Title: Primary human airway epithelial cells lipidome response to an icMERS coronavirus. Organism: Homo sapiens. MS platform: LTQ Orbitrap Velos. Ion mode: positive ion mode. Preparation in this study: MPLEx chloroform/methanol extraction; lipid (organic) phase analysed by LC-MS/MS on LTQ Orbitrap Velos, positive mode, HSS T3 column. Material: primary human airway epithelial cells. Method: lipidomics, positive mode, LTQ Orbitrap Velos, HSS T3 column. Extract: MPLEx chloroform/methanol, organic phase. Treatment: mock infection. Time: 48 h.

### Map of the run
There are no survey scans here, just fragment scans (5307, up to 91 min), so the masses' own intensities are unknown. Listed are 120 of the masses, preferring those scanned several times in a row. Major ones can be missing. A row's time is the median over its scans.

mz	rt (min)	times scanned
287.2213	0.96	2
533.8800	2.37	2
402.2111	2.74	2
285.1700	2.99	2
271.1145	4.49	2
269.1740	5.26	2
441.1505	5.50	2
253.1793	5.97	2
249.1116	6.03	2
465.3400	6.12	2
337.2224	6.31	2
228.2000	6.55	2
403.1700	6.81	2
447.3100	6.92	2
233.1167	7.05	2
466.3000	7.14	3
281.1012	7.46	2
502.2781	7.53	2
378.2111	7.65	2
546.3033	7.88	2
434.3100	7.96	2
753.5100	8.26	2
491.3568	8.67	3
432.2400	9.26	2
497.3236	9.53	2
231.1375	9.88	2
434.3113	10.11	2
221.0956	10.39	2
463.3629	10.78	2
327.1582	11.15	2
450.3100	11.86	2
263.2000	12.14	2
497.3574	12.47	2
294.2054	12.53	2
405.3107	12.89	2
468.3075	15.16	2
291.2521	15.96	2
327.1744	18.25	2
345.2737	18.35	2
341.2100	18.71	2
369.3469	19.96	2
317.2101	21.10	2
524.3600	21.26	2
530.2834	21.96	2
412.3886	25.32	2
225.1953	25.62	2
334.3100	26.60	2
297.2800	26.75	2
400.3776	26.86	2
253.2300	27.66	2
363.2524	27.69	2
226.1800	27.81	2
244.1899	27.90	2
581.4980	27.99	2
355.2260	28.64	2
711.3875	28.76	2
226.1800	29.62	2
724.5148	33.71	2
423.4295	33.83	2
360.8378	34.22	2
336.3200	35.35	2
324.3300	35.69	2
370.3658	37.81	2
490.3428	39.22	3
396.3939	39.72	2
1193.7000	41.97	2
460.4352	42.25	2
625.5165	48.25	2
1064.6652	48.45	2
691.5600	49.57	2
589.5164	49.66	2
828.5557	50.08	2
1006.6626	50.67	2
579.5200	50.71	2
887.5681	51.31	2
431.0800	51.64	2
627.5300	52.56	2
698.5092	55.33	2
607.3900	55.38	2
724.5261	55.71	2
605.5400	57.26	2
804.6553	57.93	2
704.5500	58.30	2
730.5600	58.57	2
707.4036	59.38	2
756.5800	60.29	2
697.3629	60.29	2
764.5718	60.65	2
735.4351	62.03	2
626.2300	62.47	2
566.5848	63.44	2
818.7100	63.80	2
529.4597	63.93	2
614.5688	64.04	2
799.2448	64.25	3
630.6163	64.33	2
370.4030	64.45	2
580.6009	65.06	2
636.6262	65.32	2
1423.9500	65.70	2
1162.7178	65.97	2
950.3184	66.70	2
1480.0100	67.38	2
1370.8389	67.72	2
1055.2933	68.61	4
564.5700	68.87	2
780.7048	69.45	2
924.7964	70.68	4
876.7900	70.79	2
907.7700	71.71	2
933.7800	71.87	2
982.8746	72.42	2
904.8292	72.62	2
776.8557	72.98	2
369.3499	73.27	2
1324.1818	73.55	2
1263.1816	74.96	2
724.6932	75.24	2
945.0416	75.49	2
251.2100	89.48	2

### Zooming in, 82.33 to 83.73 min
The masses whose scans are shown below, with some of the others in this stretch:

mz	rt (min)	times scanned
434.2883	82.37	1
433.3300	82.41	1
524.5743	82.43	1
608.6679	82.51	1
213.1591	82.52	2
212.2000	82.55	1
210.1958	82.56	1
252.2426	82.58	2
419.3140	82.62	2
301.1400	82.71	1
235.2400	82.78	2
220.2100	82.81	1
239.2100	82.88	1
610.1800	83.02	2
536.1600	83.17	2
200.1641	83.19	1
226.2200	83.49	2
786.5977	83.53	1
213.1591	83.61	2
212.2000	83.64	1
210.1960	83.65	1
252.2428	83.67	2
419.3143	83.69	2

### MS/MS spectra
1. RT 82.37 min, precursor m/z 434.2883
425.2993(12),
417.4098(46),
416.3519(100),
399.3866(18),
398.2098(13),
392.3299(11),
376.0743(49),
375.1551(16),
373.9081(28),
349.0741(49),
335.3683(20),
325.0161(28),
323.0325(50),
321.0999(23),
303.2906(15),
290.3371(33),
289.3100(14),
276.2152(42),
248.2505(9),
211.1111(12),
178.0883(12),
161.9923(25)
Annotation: Ion formula probably C25H40NO5+. Much of the strong signal is not assigned to this ion.

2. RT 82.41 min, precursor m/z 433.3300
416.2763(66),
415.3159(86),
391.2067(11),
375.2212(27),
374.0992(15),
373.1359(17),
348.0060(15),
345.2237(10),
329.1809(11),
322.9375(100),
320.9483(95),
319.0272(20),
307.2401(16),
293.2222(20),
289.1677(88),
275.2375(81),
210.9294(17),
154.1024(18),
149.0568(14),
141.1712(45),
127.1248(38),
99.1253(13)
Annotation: Ion formula probably C27H45O4+. Much of the strong signal is not assigned to this ion.

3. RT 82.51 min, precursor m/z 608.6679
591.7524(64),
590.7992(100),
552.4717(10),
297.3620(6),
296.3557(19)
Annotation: Reads as inorganic or metal-containing ion. This scan alone may not settle the call.

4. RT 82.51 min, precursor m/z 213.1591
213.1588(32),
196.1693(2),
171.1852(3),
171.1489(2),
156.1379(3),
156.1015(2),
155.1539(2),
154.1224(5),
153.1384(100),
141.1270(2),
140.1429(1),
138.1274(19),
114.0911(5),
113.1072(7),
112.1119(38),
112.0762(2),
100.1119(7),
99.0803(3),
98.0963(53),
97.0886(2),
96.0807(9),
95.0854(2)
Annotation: C11H21N2O2+; most likely C11H20N2O2 as [M+H]+. No structure assigned.
Assigned peaks: 96.0807: C6H10N+; 98.0963: C6H12N+; 100.1119: C6H14N+; 112.1119: C7H14N+; 113.1072: C6H13N2+; 114.0911: C6H12NO+ (loss of C5H9NO); 138.1274: C9H16N+ (loss of C2H5NO2); 153.1384: C9H17N2+ (loss of C2H4O2); 154.1224: C9H16NO+ (loss of C2H5NO); 213.1588: C11H21N2O2+ (precursor)

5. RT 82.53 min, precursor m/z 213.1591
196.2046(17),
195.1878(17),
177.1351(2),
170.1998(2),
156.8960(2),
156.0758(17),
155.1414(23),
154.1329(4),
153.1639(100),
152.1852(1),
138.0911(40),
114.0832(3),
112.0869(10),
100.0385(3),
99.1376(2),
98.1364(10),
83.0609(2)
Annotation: Ion formula C11H21N2O2+; adduct and structure open. This scan alone may not settle the call.

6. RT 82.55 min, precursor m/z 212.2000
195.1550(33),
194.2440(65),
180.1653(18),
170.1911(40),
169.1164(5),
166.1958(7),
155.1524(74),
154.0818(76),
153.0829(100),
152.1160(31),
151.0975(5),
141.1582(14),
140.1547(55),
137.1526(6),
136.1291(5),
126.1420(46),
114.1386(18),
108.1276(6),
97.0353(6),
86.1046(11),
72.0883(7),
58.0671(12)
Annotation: Ion formula probably C13H26NO+. Much of the strong signal is not assigned to this ion.

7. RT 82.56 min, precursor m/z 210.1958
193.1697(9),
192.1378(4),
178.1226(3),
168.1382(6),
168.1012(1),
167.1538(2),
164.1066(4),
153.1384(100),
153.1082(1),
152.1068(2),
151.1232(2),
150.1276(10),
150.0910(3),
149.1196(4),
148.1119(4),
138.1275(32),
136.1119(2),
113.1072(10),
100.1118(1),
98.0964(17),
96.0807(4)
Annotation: C12H24N3+; most likely C12H23N3 as [M+H]+. No structure assigned.
Assigned peaks: 98.0964: C6H12N+; 113.1072: C6H13N2+ (loss of C6H11N); 138.1275: C9H16N+ (loss of C3H8N2); 150.1276: C10H16N+ (loss of C2H8N2); 153.1384: C9H17N2+ (loss of C3H7N); 193.1697: C12H21N2+ (loss of NH3)

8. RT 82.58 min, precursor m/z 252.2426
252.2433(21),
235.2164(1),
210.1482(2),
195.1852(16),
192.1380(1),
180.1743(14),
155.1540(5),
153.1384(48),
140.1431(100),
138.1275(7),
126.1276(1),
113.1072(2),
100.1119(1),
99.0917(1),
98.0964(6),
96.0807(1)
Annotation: C15H30N3+; most likely C15H29N3 as [M+H]+. No structure assigned.
Assigned peaks: 98.0964: C6H12N+; 138.1275: C9H16N+; 140.1431: C9H18N+; 153.1384: C9H17N2+ (loss of C6H13N); 155.1540: C9H19N2+ (loss of C6H11N); 180.1743: C12H22N+ (loss of C3H8N2); 195.1852: C12H23N2+ (loss of C3H7N); 252.2433: C15H30N3+ (precursor)

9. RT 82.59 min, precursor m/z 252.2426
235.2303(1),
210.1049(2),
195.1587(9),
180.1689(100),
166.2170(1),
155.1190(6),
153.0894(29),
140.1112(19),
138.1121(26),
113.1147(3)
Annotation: Ion formula C15H30N3+; adduct and structure open. This scan alone may not settle the call. Much of the strong signal is not assigned to this ion.

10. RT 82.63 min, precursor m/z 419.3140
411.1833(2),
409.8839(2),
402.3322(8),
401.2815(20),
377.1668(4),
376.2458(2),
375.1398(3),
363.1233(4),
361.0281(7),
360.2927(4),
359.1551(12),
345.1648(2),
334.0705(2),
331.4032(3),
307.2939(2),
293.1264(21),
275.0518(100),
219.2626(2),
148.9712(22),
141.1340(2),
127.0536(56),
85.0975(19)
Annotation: Ion formula probably C26H43O4+. This scan alone may not settle the call. Much of the strong signal is not assigned to this ion.

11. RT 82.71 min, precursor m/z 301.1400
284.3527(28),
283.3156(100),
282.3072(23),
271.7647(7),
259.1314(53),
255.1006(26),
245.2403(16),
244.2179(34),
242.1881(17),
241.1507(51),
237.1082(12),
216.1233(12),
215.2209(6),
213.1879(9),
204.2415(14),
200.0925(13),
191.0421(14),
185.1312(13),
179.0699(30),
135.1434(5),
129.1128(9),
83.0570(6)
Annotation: Ion formula probably C16H22NaO4+.

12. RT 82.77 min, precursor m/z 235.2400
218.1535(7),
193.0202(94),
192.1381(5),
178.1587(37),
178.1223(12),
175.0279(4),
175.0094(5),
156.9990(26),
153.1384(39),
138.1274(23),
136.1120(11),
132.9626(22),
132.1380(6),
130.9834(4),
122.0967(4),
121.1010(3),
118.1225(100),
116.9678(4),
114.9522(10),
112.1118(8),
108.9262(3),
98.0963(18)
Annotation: The ion at 118.1225 would be the monomer if this is a proton-bound dimer. No confident formula. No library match.

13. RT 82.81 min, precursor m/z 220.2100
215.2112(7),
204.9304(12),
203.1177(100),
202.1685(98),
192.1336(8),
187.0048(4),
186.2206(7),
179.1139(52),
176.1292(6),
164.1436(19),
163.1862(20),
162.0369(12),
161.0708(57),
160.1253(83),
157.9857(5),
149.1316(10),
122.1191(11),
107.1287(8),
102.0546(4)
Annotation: No confident formula. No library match.

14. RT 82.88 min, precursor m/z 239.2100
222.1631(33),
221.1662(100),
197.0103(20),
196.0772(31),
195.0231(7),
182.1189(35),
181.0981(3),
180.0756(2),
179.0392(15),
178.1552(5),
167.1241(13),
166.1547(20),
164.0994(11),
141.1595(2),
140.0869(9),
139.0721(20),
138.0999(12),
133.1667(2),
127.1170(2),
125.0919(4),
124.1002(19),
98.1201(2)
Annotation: Ion formula probably C14H27N2O+. This scan alone may not settle the call. Much of the strong signal is not assigned to this ion.

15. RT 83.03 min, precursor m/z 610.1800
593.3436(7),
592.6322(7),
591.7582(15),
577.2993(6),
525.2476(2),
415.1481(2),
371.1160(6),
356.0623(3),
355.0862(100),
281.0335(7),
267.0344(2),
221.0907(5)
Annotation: Reads as siloxane background ion. This scan alone may not settle the call.

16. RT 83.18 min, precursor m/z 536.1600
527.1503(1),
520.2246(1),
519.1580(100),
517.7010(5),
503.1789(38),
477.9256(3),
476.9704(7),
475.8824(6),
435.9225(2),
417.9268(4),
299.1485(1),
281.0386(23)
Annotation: Reads as siloxane background ion. This scan alone may not settle the call.

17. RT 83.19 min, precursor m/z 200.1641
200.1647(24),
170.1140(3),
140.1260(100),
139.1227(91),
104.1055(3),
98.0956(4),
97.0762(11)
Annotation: Fragments with one fitting formula: 139.1227 C8H15N2+. No confident formula. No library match.

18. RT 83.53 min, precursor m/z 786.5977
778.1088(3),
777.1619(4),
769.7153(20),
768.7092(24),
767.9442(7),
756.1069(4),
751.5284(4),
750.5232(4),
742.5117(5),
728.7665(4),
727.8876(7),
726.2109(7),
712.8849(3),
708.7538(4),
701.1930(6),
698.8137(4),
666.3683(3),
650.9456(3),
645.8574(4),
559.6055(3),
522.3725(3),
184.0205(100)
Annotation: Ion formula probably C44H85NO8P+.

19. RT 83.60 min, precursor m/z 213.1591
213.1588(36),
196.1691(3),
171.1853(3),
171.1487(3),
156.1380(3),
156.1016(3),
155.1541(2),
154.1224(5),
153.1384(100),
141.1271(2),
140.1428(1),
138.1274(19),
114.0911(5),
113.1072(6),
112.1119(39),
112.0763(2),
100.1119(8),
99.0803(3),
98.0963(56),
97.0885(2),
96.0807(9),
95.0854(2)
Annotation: C11H21N2O2+; most likely C11H20N2O2 as [M+H]+. No structure assigned.
Assigned peaks: 96.0807: C6H10N+; 98.0963: C6H12N+; 100.1119: C6H14N+; 112.1119: C7H14N+; 113.1072: C6H13N2+; 114.0911: C6H12NO+ (loss of C5H9NO); 138.1274: C9H16N+ (loss of C2H5NO2); 153.1384: C9H17N2+ (loss of C2H4O2); 154.1224: C9H16NO+ (loss of C2H5NO); 213.1588: C11H21N2O2+ (precursor)

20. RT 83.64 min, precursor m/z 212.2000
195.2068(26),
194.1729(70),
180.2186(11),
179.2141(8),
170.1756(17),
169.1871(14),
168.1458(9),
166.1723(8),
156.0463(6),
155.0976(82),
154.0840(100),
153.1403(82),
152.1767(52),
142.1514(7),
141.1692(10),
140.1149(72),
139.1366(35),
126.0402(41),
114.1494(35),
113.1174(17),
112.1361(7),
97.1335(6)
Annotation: Ion formula probably C13H26NO+. Much of the strong signal is not assigned to this ion.

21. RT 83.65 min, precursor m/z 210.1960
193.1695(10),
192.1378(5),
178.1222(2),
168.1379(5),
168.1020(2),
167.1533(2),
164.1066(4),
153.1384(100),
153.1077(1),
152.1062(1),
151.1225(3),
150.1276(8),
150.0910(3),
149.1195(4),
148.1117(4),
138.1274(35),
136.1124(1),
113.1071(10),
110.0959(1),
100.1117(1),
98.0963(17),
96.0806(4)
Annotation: C12H24N3+; most likely C12H23N3 as [M+H]+. No structure assigned.
Assigned peaks: 98.0963: C6H12N+; 113.1071: C6H13N2+ (loss of C6H11N); 138.1274: C9H16N+ (loss of C3H8N2); 150.1276: C10H16N+ (loss of C2H8N2); 153.1384: C9H17N2+ (loss of C3H7N); 193.1695: C12H21N2+ (loss of NH3)

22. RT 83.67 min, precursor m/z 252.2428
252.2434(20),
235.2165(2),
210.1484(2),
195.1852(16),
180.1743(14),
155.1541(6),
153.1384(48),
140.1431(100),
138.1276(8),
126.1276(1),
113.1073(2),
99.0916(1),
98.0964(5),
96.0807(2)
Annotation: C15H30N3+; most likely C15H29N3 as [M+H]+. No structure assigned.
Assigned peaks: 98.0964: C6H12N+; 138.1276: C9H16N+; 140.1431: C9H18N+; 153.1384: C9H17N2+ (loss of C6H13N); 155.1541: C9H19N2+ (loss of C6H11N); 180.1743: C12H22N+ (loss of C3H8N2); 195.1852: C12H23N2+ (loss of C3H7N); 252.2434: C15H30N3+ (precursor)

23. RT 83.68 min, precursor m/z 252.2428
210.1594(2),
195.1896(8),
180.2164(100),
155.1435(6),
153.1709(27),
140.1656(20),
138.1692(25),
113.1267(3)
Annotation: Ion formula C15H30N3+; adduct and structure open. This scan alone may not settle the call. Much of the strong signal is not assigned to this ion.

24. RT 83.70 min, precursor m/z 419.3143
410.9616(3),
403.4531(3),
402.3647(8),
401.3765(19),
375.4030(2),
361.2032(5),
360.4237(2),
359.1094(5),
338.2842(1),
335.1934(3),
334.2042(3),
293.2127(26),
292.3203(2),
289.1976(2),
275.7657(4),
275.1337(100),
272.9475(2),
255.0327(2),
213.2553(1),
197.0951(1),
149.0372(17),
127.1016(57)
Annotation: Ion formula probably C26H43O4+. This scan alone may not settle the call. Much of the strong signal is not assigned to this ion.

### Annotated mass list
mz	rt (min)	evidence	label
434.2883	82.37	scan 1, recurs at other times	tentatively C25H40NO5+ (the spectrum may be mixed) (perhaps background, or a peak's tail)
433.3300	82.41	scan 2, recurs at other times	tentatively C27H45O4+ (the spectrum may be mixed) (perhaps background, or a peak's tail)
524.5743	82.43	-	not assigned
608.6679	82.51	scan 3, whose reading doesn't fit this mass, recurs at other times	not assigned (perhaps background, or a peak's tail)
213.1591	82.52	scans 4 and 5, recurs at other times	probably C11H20N2O2 [M+H]+ (perhaps background, or a peak's tail)
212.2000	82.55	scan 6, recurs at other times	tentatively C13H26NO+ (the spectrum may be mixed) (perhaps background, or a peak's tail)
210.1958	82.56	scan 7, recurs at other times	probably C12H23N3 [M+H]+ (perhaps background, or a peak's tail)
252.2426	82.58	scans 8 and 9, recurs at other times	probably C15H29N3 [M+H]+ (perhaps background, or a peak's tail)
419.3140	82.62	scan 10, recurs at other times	tentatively C26H43O4+ (the spectrum may be mixed) (perhaps background, or a peak's tail)
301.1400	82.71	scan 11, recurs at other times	tentatively C16H22NaO4+ (perhaps background, or a peak's tail)
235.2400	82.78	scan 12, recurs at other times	not assigned (perhaps background, or a peak's tail)
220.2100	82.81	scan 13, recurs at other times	not assigned (perhaps background, or a peak's tail)
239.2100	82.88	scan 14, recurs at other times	tentatively C14H27N2O+ (the spectrum may be mixed) (perhaps background, or a peak's tail)
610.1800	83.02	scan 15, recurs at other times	probably a siloxane background ion (perhaps background, or a peak's tail)
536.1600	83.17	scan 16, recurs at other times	probably a siloxane background ion (perhaps background, or a peak's tail)
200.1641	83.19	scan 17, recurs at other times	not assigned (perhaps background, or a peak's tail)
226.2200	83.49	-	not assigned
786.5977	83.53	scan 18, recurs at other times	tentatively C44H85NO8P+ (perhaps background, or a peak's tail)
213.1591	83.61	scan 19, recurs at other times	probably C11H20N2O2 [M+H]+ (perhaps background, or a peak's tail)
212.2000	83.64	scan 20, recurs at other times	tentatively C13H26NO+ (the spectrum may be mixed) (perhaps background, or a peak's tail)
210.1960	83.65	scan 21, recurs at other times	probably C12H23N3 [M+H]+ (perhaps background, or a peak's tail)
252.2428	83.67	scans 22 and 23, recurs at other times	probably C15H29N3 [M+H]+ (perhaps background, or a peak's tail)
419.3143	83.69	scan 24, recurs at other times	tentatively C26H43O4+ (the spectrum may be mixed) (perhaps background, or a peak's tail)